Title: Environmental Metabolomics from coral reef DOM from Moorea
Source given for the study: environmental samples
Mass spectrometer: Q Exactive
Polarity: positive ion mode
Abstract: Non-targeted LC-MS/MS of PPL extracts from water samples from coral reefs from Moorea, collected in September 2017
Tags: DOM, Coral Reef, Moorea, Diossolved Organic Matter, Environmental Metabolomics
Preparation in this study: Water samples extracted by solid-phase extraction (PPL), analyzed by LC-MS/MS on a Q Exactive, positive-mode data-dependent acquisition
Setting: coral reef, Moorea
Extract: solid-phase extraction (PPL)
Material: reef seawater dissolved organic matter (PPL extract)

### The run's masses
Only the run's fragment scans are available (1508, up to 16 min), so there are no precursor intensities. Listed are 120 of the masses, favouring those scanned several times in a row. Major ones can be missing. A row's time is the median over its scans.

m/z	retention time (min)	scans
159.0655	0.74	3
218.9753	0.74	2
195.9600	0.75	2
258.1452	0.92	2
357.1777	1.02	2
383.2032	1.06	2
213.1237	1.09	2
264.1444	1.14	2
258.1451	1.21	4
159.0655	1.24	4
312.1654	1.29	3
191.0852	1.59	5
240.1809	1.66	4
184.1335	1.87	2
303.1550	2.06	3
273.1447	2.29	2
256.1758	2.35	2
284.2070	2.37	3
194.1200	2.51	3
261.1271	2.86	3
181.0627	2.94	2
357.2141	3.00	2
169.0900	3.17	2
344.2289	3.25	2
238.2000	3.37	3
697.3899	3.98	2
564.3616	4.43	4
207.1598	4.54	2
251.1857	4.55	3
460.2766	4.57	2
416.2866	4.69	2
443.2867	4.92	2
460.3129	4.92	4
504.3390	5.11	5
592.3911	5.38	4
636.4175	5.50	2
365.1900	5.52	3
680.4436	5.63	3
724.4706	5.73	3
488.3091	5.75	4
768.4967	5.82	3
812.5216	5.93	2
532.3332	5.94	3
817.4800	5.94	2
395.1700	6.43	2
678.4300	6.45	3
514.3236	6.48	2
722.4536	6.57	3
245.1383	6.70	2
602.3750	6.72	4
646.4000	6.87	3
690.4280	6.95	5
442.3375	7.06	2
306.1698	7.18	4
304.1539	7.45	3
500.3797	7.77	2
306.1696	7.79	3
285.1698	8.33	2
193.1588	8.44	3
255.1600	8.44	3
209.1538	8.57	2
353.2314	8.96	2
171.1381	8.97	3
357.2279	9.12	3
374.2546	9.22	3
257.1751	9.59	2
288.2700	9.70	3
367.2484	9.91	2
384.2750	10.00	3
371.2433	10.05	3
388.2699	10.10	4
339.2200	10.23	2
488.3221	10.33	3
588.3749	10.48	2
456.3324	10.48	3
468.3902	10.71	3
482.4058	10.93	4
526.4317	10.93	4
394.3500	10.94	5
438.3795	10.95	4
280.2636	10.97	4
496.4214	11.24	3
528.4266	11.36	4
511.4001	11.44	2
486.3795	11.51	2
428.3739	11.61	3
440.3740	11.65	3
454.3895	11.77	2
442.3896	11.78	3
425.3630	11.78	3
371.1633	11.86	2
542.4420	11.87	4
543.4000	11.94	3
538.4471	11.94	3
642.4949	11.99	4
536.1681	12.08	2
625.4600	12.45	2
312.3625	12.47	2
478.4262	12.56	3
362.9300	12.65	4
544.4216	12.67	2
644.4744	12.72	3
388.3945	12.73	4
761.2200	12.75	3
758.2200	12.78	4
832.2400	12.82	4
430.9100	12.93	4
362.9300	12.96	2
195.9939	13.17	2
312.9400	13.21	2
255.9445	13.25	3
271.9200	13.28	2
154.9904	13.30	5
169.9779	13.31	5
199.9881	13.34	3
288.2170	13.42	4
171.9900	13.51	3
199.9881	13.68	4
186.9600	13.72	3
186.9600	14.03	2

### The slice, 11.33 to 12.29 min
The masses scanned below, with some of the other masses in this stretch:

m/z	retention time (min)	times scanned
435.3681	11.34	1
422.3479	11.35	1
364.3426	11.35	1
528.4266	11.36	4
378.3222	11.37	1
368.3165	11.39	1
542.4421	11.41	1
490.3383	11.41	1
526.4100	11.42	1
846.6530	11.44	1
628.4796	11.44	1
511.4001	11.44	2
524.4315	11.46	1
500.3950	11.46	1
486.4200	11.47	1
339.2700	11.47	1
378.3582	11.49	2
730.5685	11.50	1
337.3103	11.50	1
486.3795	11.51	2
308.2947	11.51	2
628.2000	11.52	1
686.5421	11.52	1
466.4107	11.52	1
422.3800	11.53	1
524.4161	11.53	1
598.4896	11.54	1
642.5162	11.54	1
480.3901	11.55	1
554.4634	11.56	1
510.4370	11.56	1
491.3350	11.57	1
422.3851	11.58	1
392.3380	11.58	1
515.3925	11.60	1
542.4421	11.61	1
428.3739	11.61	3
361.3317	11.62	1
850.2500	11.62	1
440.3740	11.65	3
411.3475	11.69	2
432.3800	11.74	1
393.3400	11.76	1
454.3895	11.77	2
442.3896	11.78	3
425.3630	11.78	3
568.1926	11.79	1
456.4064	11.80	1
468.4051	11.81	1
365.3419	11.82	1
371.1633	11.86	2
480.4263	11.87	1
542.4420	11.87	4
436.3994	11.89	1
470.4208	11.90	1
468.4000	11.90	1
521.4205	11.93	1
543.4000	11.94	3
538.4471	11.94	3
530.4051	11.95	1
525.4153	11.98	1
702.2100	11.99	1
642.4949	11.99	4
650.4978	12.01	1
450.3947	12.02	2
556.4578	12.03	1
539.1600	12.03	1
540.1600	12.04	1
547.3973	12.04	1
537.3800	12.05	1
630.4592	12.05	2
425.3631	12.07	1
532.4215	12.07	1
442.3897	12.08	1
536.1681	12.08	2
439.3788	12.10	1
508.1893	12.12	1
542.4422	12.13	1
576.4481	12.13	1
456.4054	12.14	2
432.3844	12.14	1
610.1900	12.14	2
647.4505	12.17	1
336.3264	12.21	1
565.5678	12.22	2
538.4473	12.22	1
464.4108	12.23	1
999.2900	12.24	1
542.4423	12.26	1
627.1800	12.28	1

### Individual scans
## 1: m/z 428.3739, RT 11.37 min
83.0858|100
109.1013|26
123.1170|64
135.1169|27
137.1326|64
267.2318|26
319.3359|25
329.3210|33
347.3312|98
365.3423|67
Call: Ion formula C25H50NO4+; adduct and structure open. Likely class: Fatty Acyls.
Peak formulas, by exact mass:
  83.0858 C6H11+
  109.1013 C8H13+
  123.1170 C9H15+
  135.1169 C10H15+
  137.1326 C10H17+
  267.2318 C17H31O2+ (C8H19NO2 lost)
  319.3359 C23H43+ (C2H7NO4 lost)
  329.3210 C24H41+
  347.3312 C24H43O+
  365.3423 C24H45O2+ (CH5NO2 lost)

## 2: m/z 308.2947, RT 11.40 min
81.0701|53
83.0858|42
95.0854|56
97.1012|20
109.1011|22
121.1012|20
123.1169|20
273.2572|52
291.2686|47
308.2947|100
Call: Ion formula C20H38NO+; adduct and structure open.
Peak formulas, by exact mass:
  81.0701 C6H9+
  83.0858 C6H11+
  95.0854 C7H11+
  97.1012 C7H13+
  109.1011 C8H13+ (C12H25NO lost)
  121.1012 C9H13+ (C11H25NO lost)
  123.1169 C9H15+ (C11H23NO lost)
  273.2572 C20H33+ (H2O + NH3 lost)
  291.2686 C20H35O+ (NH3 lost)
  308.2947 precursor

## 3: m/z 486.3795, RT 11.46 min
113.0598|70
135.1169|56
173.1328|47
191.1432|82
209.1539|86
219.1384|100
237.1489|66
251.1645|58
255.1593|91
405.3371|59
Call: Ion formula C27H52NO6+; adduct and structure open.
Peak formulas, by exact mass:
  113.0598 C6H9O2+
  135.1169 C10H15+
  173.1328 C13H17+
  191.1432 C13H19O+
  209.1539 C13H21O2+
  219.1384 C14H19O2+
  237.1489 C14H21O3+
  251.1645 C15H23O3+
  255.1593 C14H23O4+
  405.3371 C26H45O3+

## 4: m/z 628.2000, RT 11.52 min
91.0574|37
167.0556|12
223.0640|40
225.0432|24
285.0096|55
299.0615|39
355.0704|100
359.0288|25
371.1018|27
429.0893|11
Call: Reads as siloxane background ion.

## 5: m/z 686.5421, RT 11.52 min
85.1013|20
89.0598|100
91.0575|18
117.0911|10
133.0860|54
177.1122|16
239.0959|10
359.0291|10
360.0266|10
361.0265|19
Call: [M+NH4]+ of C35H72O11; a weak lead is CCCCCCCCCCCCCCCOCCOCCOCCOCCOCCOCCOCCOCCOCCOCCO or something close to it. Likely class: Organooxygen compounds.
Peak formulas, by exact mass:
  85.1013 C6H13+
  89.0598 C4H9O2+
  117.0911 C6H13O2+
  133.0860 C6H13O3+
  177.1122 C8H17O4+

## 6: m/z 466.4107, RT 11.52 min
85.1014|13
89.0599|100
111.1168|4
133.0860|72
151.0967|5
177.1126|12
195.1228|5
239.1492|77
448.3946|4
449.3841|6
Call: [M+NH4]+ of C25H52O6; a weak lead is CCCCCCCCCCCCCCCOCCOCCOCCOCCOCCO or something close to it. Likely class: Organooxygen compounds.
Peak formulas, by exact mass:
  85.1014 C6H13+
  111.1168 C8H15+
  151.0967 C6H15O4+
  195.1228 C8H19O5+
  239.1492 C10H23O6+
  449.3841 C25H53O6+ (NH3 lost)

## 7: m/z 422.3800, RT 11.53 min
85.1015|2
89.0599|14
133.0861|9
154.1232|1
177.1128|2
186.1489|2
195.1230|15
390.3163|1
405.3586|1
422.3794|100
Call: Low-mass fragments fit 154.1232 C9H16NO+, 133.0861 C6H13O3+, 89.0599 C4H9O2+, 85.1015 C6H13+. Commonly read as 133.0861 (polyethylene glycol unit), 89.0599 (polyethylene glycol unit), though other structures fit. No confident formula. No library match.

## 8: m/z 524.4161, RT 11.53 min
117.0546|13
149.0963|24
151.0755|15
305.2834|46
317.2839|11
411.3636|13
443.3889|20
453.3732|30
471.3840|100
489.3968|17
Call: Ion formula C27H58NO8+; adduct and structure open. A better scan would help confirm this. Some main peaks are unassigned, so the spectrum may be mixed.

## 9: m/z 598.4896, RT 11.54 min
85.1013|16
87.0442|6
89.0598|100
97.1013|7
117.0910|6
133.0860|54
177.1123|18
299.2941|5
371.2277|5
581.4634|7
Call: [M+NH4]+ of C31H64O9; a weak lead is CCCCCCCCCCCCCCCOCCOCCOCCOCCOCCOCCOCCOCCO or something close to it. Likely class: Organooxygen compounds.
Peak formulas, by exact mass:
  85.1013 C6H13+
  87.0442 C4H7O2+
  97.1013 C7H13+
  117.0910 C6H13O2+
  299.2941 C19H39O2+
  371.2277 C16H35O9+
  581.4634 C31H65O9+ (NH3 lost)

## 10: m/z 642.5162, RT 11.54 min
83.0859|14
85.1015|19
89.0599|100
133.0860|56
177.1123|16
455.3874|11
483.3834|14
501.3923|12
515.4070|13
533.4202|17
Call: Likely formula C33H68O10 ([M+NH4]+, ion C33H72NO10+). Likely class: Organooxygen compounds.
Structure candidates for C33H68O10 [M+NH4]+, most likely first:
  0.48 CCCCCCCCCCCCCCCOCCOCCOCCOCCOCCOCCOCCOCCOCCO
  0.52 not listed
Peak formulas, by exact mass:
  83.0859 C6H11+
  85.1015 C6H13+
  89.0599 C4H9O2+
  133.0860 C6H13O3+
  177.1123 C8H17O4+

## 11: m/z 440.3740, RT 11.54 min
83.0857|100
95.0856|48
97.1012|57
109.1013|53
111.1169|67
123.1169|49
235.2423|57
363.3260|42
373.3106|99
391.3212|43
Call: Ion formula C26H50NO4+; adduct and structure open.
Peak formulas, by exact mass:
  83.0857 C6H11+
  95.0856 C7H11+
  97.1012 C7H13+
  109.1013 C8H13+
  111.1169 C8H15+
  123.1169 C9H15+
  235.2423 C17H31+
  363.3260 C24H43O2+ (C2H7NO2 lost)
  373.3106 C25H41O2+
  391.3212 C25H43O3+

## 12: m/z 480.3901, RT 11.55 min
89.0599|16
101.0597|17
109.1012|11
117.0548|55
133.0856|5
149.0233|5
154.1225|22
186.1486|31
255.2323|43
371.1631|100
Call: Tentative composition C25H54NO7+.
Peak formulas, by exact mass:
  101.0597 C5H9O2+
  109.1012 C8H13+
  117.0548 C5H9O3+
  154.1225 C9H16NO+
  186.1486 C10H20NO2+
  255.2323 C16H31O2+

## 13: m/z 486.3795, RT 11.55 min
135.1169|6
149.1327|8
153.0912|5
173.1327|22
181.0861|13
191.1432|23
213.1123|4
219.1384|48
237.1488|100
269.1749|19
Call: Ion formula C27H52NO6+; adduct and structure open.
Peak formulas, by exact mass:
  135.1169 C10H15+
  149.1327 C11H17+
  153.0912 C9H13O2+
  173.1327 C13H17+
  181.0861 C10H13O3+
  191.1432 C13H19O+
  213.1123 C11H17O4+
  219.1384 C14H19O2+
  237.1488 C14H21O3+
  269.1749 C15H25O4+

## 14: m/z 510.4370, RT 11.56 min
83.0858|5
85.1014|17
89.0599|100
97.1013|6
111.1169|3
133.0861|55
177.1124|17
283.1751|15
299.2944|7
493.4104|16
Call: [M+NH4]+ of C27H56O7; a weak lead is CCCCCCCCCCCCCCCOCCOCCOCCOCCOCCOCCO or something close to it. Likely class: Organooxygen compounds.
Peak formulas, by exact mass:
  83.0858 C6H11+
  85.1014 C6H13+
  97.1013 C7H13+
  283.1751 C12H27O7+
  493.4104 C27H57O7+ (NH3 lost)

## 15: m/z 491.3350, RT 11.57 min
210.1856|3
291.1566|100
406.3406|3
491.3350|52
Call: Likely formula C27H48O6 ([M+Na]+, ion C27H48NaO6+). This ion alone may not settle the call.
Peak formulas, by exact mass:
  291.1566 C15H24NaO4+
  491.3350 precursor

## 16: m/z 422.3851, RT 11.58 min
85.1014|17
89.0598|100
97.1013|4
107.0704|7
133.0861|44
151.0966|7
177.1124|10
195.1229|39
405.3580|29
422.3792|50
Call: Losses from the precursor: NH3 to 405.3580. Low-mass fragments fit 151.0966 C6H15O4+, 133.0861 C6H13O3+, 107.0704 C4H11O3+, 89.0598 C4H9O2+, 85.1014 C6H13+. Commonly read as 133.0861 (polyethylene glycol unit), 89.0598 (polyethylene glycol unit), though other structures fit. No confident formula. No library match.

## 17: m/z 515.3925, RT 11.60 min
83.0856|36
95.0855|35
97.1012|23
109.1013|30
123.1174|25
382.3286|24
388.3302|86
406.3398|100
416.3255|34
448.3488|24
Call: Appears at about the same time as scan 14, and together they fit one molecule, C27H56O7, as [M+NH4]+ there and [M+Na]+ here. So this ion is probably C27H56NaO7+.

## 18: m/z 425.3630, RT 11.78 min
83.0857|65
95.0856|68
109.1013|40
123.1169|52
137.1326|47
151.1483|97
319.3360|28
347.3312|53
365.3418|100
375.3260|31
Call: Ion formula C26H49O4+; adduct and structure open.
Peak formulas, by exact mass:
  83.0857 C6H11+
  95.0856 C7H11+
  109.1013 C8H13+
  123.1169 C9H15+
  137.1326 C10H17+
  151.1483 C11H19+
  319.3360 C23H43+ (C3H6O4 lost)
  347.3312 C24H43O+ (C2H6O3 lost)
  365.3418 C24H45O2+ (C2H4O2 lost)
  375.3260 C25H43O2+

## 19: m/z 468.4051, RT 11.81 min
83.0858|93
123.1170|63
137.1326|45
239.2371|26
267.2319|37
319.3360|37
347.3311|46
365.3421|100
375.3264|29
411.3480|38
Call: Ion formula C28H54NO4+; adduct and structure open.
Peak formulas, by exact mass:
  83.0858 C6H11+
  123.1170 C9H15+
  137.1326 C10H17+
  239.2371 C16H31O+
  267.2319 C17H31O2+
  319.3360 C23H43+ (C5H11NO4 lost)
  347.3311 C24H43O+ (C4H11NO3 lost)
  365.3421 C24H45O2+ (C4H9NO2 lost)
  375.3264 C25H43O2+
  411.3480 C25H47O4+ (C3H7N lost)

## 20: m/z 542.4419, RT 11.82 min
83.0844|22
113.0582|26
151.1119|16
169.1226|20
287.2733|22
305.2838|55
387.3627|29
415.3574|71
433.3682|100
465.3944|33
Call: Likely formula C31H56O6 ([M+NH4]+, ion C31H60NO6+). Likely class: Fatty Acyls.
Peak formulas, by exact mass:
  151.1119 C10H15O+
  169.1226 C10H17O2+
  287.2733 C21H35+
  305.2838 C21H37O+
  415.3574 C28H47O2+
  433.3682 C28H49O3+
  465.3944 C29H53O4+ (C2H7NO2 lost)

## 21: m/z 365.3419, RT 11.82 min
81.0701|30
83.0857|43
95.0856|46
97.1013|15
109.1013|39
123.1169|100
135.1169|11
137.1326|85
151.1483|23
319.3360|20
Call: Ion formula C24H45O2+; adduct and structure open.
Peak formulas, by exact mass:
  81.0701 C6H9+
  83.0857 C6H11+
  95.0856 C7H11+
  97.1013 C7H13+
  109.1013 C8H13+
  123.1169 C9H15+
  135.1169 C10H15+
  137.1326 C10H17+
  151.1483 C11H19+
  319.3360 C23H43+ (CH2O2 lost)

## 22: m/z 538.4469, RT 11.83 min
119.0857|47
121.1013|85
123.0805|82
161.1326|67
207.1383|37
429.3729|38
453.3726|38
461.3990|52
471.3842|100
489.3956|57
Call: Likely formula C32H56O5 ([M+NH4]+, ion C32H60NO5+).
Peak formulas, by exact mass:
  119.0857 C9H11+
  121.1013 C9H13+
  123.0805 C8H11O+
  161.1326 C12H17+
  207.1383 C13H19O2+
  429.3729 C29H49O2+
  453.3726 C31H49O2+
  461.3990 C30H53O3+ (C2H7NO2 lost)
  471.3842 C31H51O3+
  489.3956 C31H53O4+

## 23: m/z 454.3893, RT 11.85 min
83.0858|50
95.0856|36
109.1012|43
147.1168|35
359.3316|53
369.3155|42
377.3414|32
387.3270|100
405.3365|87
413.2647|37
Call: Likely formula C27H48O4 ([M+NH4]+, ion C27H52NO4+).
Peak formulas, by exact mass:
  83.0858 C6H11+
  95.0856 C7H11+
  109.1012 C8H13+
  147.1168 C11H15+
  359.3316 C25H43O+
  369.3155 C26H41O+
  377.3414 C25H45O2+ (C2H7NO2 lost)
  387.3270 C26H43O2+
  405.3365 C26H45O3+

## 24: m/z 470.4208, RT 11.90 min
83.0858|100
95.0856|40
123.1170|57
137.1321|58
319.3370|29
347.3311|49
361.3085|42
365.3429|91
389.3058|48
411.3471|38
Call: Ion formula C28H56NO4+; adduct and structure open. Likely class: Fatty Acyls.
Peak formulas, by exact mass:
  83.0858 C6H11+
  95.0856 C7H11+
  123.1170 C9H15+
  137.1321 C10H17+
  319.3370 C23H43+ (C5H13NO4 lost)
  365.3429 C24H45O2+ (C4H11NO2 lost)
  411.3471 C25H47O4+ (C3H9N lost)

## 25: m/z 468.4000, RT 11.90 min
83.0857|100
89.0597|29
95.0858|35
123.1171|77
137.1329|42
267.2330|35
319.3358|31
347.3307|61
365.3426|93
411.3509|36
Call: Low-mass fragments fit 137.1329 C10H17+, 123.1171 C9H15+, 95.0858 C7H11+, 89.0597 C4H9O2+, 83.0857 C6H11+. Commonly read as 89.0597 (polyethylene glycol unit), though other structures fit. No confident formula. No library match.

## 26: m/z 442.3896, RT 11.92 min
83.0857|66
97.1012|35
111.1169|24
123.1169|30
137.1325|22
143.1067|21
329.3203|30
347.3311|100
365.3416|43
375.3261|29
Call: Ion formula C26H52NO4+; adduct and structure open.
Peak formulas, by exact mass:
  83.0857 C6H11+
  97.1012 C7H13+
  111.1169 C8H15+
  123.1169 C9H15+
  137.1325 C10H17+
  143.1067 C8H15O2+
  329.3203 C24H41+
  347.3311 C24H43O+
  365.3416 C24H45O2+ (C2H7NO2 lost)
  375.3261 C25H43O2+

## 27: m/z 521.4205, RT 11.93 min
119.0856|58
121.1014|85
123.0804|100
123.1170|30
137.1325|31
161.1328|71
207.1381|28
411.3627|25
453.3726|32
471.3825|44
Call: Appears at about the same time as scan 22, and together they fit one molecule, C32H56O5, as [M+NH4]+ there and [M+H]+ here. The ion is then C32H57O5+.
Peak formulas, by exact mass:
  119.0856 C9H11+
  121.1014 C9H13+
  123.0804 C8H11O+
  123.1170 C9H15+
  137.1325 C10H17+
  161.1328 C12H17+
  207.1381 C13H19O2+
  411.3627 C29H47O+
  453.3726 C31H49O2+
  471.3825 C31H51O3+

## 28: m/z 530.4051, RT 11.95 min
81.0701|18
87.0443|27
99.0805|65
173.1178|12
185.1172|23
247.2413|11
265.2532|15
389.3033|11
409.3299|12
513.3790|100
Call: Likely formula C29H52O7 ([M+NH4]+, ion C29H56NO7+).
Peak formulas, by exact mass:
  81.0701 C6H9+
  87.0443 C4H7O2+
  99.0805 C6H11O+
  173.1178 C9H17O3+
  185.1172 C10H17O3+
  265.2532 C18H33O+
  513.3790 C29H53O7+ (NH3 lost)

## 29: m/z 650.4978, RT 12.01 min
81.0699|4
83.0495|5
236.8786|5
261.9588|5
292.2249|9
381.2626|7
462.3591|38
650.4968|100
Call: Ion formula C36H69NNaO7+; adduct and structure open. This ion alone may not settle the call.

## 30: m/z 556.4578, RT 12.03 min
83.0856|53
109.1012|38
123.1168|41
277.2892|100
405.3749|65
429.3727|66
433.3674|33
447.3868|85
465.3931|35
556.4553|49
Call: Ion formula C32H62NO6+; adduct and structure open. This ion alone may not settle the call.
Peak formulas, by exact mass:
  83.0856 C6H11+
  109.1012 C8H13+
  123.1168 C9H15+
  277.2892 C20H37+
  429.3727 C29H49O2+
  465.3931 C29H53O4+ (C3H9NO2 lost)
  556.4553 precursor

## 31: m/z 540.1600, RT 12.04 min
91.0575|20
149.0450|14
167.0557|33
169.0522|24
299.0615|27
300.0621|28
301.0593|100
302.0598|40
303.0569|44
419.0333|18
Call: Low-mass fragments fit 149.0450 C5H9O5+. No confident formula. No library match.

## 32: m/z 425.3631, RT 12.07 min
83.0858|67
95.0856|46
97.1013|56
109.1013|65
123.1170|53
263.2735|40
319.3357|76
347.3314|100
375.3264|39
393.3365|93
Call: Ion formula C26H49O4+; adduct and structure open.
Peak formulas, by exact mass:
  83.0858 C6H11+
  95.0856 C7H11+
  97.1013 C7H13+
  109.1013 C8H13+
  123.1170 C9H15+
  263.2735 C19H35+ (C7H14O4 lost)
  319.3357 C23H43+ (C3H6O4 lost)
  347.3314 C24H43O+ (C2H6O3 lost)
  375.3264 C25H43O2+
  393.3365 C25H45O3+ (CH4O lost)

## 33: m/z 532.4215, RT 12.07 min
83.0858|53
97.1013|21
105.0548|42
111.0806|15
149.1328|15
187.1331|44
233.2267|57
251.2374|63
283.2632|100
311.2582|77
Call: Likely formula C29H54O7 ([M+NH4]+, ion C29H58NO7+).
Peak formulas, by exact mass:
  83.0858 C6H11+
  97.1013 C7H13+
  105.0548 C4H9O3+
  111.0806 C7H11O+
  149.1328 C11H17+
  187.1331 C10H19O3+
  233.2267 C17H29+
  251.2374 C17H31O+
  283.2632 C18H35O2+
  311.2582 C19H35O3+

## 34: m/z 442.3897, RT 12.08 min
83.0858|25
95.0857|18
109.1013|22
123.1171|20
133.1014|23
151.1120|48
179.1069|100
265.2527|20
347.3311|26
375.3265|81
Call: Ion formula C26H52NO4+; adduct and structure open.
Peak formulas, by exact mass:
  83.0858 C6H11+
  95.0857 C7H11+
  109.1013 C8H13+
  123.1171 C9H15+
  133.1014 C10H13+
  151.1120 C10H15O+
  179.1069 C11H15O2+
  265.2527 C18H33O+ (C8H19NO3 lost)
  347.3311 C24H43O+
  375.3265 C25H43O2+

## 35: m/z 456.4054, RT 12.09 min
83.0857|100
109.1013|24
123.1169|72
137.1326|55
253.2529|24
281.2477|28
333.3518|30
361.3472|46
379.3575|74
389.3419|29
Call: Ion formula C27H54NO4+; adduct and structure open.
Peak formulas, by exact mass:
  83.0857 C6H11+
  109.1013 C8H13+
  123.1169 C9H15+
  137.1326 C10H17+
  253.2529 C17H33O+
  281.2477 C18H33O2+ (C9H21NO2 lost)
  333.3518 C24H45+ (C3H9NO4 lost)
  361.3472 C25H45O+
  379.3575 C25H47O2+ (C2H7NO2 lost)
  389.3419 C26H45O2+

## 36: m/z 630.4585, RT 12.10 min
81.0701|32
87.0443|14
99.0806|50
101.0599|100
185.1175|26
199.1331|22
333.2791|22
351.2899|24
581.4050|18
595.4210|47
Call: Likely formula C34H60O9 ([M+NH4]+, ion C34H64NO9+).
Peak formulas, by exact mass:
  81.0701 C6H9+
  87.0443 C4H7O2+
  99.0806 C6H11O+
  101.0599 C5H9O2+
  185.1175 C10H17O3+
  199.1331 C11H19O3+
  333.2791 C22H37O2+
  351.2899 C22H39O3+
  581.4050 C33H57O8+
  595.4210 C34H59O8+ (H2O + NH3 lost)

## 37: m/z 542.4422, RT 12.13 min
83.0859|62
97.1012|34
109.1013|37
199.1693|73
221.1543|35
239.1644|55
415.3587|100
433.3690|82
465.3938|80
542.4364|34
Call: Likely formula C31H56O6 ([M+NH4]+, ion C31H60NO6+).
Peak formulas, by exact mass:
  83.0859 C6H11+
  97.1012 C7H13+
  109.1013 C8H13+
  199.1693 C12H23O2+
  221.1543 C14H21O2+
  239.1644 C14H23O3+
  415.3587 C28H47O2+
  433.3690 C28H49O3+
  465.3938 C29H53O4+ (C2H7NO2 lost)
  542.4364 precursor

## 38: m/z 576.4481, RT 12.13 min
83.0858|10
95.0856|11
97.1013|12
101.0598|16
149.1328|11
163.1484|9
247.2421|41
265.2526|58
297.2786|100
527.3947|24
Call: Likely formula C31H58O8 ([M+NH4]+, ion C31H62NO8+).
Peak formulas, by exact mass:
  83.0858 C6H11+
  95.0856 C7H11+
  97.1013 C7H13+
  101.0598 C5H9O2+
  149.1328 C11H17+
  163.1484 C12H19+
  247.2421 C18H31+
  265.2526 C18H33O+
  297.2786 C19H37O2+
  527.3947 C30H55O7+

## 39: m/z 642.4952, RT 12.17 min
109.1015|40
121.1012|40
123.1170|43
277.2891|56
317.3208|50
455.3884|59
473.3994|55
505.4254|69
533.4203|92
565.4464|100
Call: Likely formula C36H64O8 ([M+NH4]+, ion C36H68NO8+).
Peak formulas, by exact mass:
  109.1015 C8H13+
  121.1012 C9H13+
  123.1170 C9H15+
  277.2891 C20H37+
  317.3208 C23H41+
  505.4254 C32H57O4+ (C4H11NO4 lost)
  533.4203 C33H57O5+
  565.4464 C34H61O6+ (C2H7NO2 lost)

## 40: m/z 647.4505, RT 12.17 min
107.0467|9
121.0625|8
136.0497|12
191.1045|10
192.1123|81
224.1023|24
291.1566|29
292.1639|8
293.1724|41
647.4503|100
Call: Likely formula C36H64O8 ([M+Na]+, ion C36H64NaO8+). This ion alone may not settle the call.
Peak formulas, by exact mass:
  107.0467 C5H8NaO+
  121.0625 C6H10NaO+
  191.1045 C10H16NaO2+
  291.1566 C15H24NaO4+
  293.1724 C15H26NaO4+
  647.4503 precursor

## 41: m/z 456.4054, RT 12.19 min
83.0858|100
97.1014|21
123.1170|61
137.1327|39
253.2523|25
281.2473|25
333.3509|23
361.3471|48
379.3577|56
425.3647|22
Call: Ion formula C27H54NO4+; adduct and structure open.
Peak formulas, by exact mass:
  83.0858 C6H11+
  97.1014 C7H13+
  123.1170 C9H15+
  137.1327 C10H17+
  253.2523 C17H33O+
  281.2473 C18H33O2+ (C9H21NO2 lost)
  361.3471 C25H45O+
  379.3577 C25H47O2+ (C2H7NO2 lost)

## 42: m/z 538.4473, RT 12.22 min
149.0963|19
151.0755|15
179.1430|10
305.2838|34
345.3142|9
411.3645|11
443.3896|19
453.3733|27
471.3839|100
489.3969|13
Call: Likely formula C32H56O5 ([M+NH4]+, ion C32H60NO5+).
Peak formulas, by exact mass:
  149.0963 C10H13O+
  151.0755 C9H11O2+
  179.1430 C12H19O+
  305.2838 C21H37O+
  443.3896 C30H51O2+
  453.3733 C31H49O2+
  471.3839 C31H51O3+

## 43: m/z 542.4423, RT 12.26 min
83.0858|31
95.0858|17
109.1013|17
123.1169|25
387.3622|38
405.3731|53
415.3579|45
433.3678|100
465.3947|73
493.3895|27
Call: Likely formula C31H56O6 ([M+NH4]+, ion C31H60NO6+). Likely class: Fatty Acyls.
Peak formulas, by exact mass:
  83.0858 C6H11+
  95.0858 C7H11+
  109.1013 C8H13+
  123.1169 C9H15+
  405.3731 C27H49O2+ (C4H11NO4 lost)
  415.3579 C28H47O2+
  433.3678 C28H49O3+
  465.3947 C29H53O4+ (C2H7NO2 lost)
  493.3895 C30H53O5+

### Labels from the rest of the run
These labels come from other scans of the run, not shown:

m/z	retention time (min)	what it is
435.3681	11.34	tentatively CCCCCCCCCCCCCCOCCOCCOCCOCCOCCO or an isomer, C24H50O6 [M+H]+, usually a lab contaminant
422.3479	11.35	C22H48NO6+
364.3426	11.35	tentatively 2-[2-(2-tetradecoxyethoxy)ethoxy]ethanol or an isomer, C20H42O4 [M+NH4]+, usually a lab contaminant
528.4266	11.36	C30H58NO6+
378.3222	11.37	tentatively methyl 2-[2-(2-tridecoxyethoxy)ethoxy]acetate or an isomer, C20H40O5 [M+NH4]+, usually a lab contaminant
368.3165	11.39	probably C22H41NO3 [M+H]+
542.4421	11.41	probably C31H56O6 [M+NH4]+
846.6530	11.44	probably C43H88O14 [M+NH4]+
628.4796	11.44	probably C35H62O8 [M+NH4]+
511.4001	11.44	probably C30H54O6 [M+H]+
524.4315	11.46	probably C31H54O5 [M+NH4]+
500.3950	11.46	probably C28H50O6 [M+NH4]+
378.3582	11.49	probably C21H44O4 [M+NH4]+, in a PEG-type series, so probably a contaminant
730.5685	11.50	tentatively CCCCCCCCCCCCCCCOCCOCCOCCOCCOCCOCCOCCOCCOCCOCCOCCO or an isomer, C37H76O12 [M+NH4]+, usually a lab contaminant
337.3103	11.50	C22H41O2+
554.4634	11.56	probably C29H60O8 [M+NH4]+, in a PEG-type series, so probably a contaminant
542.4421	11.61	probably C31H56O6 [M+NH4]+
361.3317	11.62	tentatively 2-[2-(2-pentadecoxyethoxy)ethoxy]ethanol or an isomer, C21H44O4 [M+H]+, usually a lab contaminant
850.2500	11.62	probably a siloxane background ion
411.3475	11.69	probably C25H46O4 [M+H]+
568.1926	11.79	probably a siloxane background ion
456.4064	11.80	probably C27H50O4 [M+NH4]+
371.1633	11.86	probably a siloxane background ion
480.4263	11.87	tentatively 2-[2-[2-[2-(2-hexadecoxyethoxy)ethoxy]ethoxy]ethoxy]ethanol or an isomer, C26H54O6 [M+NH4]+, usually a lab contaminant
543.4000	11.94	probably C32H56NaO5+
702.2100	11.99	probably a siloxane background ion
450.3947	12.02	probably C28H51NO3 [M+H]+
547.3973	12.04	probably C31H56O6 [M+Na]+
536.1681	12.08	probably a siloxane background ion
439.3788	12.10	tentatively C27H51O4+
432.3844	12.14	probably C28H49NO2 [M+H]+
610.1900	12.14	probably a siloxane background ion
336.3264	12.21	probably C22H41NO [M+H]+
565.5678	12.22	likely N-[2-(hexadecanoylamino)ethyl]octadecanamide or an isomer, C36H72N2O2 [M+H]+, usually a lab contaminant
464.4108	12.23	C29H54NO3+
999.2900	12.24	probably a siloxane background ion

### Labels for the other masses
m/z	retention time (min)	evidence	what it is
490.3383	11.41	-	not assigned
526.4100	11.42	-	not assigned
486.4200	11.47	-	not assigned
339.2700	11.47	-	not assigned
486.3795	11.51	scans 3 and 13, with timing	probably [M+NH4]+ of the molecule that gives 491.3350 (C27H48O6)
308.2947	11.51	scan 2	C20H38NO+
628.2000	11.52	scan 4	probably a siloxane background ion
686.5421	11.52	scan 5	tentatively CCCCCCCCCCCCCCCOCCOCCOCCOCCOCCOCCOCCOCCOCCOCCO or an isomer, C35H72O11 [M+NH4]+, usually a lab contaminant
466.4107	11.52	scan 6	tentatively CCCCCCCCCCCCCCCOCCOCCOCCOCCOCCO or an isomer, C25H52O6 [M+NH4]+, usually a lab contaminant
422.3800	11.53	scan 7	not assigned
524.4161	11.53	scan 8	probably C27H58NO8+ (the spectrum may be mixed)
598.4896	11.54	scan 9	tentatively CCCCCCCCCCCCCCCOCCOCCOCCOCCOCCOCCOCCOCCO or an isomer, C31H64O9 [M+NH4]+, usually a lab contaminant
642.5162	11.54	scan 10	probably C33H68O10 [M+NH4]+, in a PEG-type series, so probably a contaminant
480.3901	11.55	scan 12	tentatively C25H54NO7+
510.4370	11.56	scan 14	tentatively CCCCCCCCCCCCCCCOCCOCCOCCOCCOCCOCCO or an isomer, C27H56O7 [M+NH4]+, usually a lab contaminant
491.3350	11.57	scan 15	probably C27H48O6 [M+Na]+
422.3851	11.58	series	likely a PEG-type polymer or detergent, one of a series 44.026 Da apart in neutral mass
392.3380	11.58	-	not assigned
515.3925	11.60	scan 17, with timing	probably [M+Na]+ of the molecule that gives 510.4370 (tentatively CCCCCCCCCCCCCCCOCCOCCOCCOCCOCCOCCO or an isomer), usually a lab contaminant
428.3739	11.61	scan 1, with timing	probably [M+NH4]+ of the molecule that gives 411.3475 (C25H46O4)
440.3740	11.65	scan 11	C26H50NO4+
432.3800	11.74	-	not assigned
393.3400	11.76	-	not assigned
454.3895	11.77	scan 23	probably C27H48O4 [M+NH4]+
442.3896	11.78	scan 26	C26H52NO4+
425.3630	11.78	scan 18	C26H49O4+
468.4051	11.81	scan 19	C28H54NO4+
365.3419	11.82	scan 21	C24H45O2+
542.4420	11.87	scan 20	probably C31H56O6 [M+NH4]+
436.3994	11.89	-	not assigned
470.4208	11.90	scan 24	C28H56NO4+
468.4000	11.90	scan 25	not assigned
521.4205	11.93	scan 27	C32H57O5+
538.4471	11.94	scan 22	probably C32H56O5 [M+NH4]+
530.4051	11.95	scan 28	probably C29H52O7 [M+NH4]+
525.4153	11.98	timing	probably [M+H]+ of the molecule that gives 547.3973 (C31H56O6)
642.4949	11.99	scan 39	probably C36H64O8 [M+NH4]+
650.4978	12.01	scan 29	probably C36H69NNaO7+
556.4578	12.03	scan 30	probably C32H62NO6+
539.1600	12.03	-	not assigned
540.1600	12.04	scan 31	not assigned
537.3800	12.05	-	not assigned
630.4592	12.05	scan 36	probably C34H60O9 [M+NH4]+
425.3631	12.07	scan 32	C26H49O4+
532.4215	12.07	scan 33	probably C29H54O7 [M+NH4]+
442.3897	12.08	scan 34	C26H52NO4+
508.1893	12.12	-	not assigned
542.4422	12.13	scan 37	probably C31H56O6 [M+NH4]+
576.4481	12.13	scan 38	probably C31H58O8 [M+NH4]+
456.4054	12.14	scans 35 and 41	C27H54NO4+
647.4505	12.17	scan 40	probably C36H64O8 [M+Na]+
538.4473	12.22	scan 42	probably C32H56O5 [M+NH4]+
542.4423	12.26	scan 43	probably C31H56O6 [M+NH4]+
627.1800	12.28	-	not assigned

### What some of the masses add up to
- At 11.56 min, 2 masses probably come from one molecule, tentatively CCCCCCCCCCCCCCCOCCOCCOCCOCCOCCOCCO or an isomer (C27H56O7), usually a lab contaminant: 510.4370 [M+NH4]+ and 515.3925 [M+Na]+.
- At 11.57 min, 2 masses probably come from one molecule, C27H48O6: 491.3350 [M+Na]+ and 486.3795 [M+NH4]+.
- At 11.69 min, 2 masses probably come from one molecule, C25H46O4: 411.3475 [M+H]+ and 428.3739 [M+NH4]+.
- At 12.04 min, 2 masses probably come from one molecule, C31H56O6: 547.3973 [M+Na]+ and 525.4153 [M+H]+.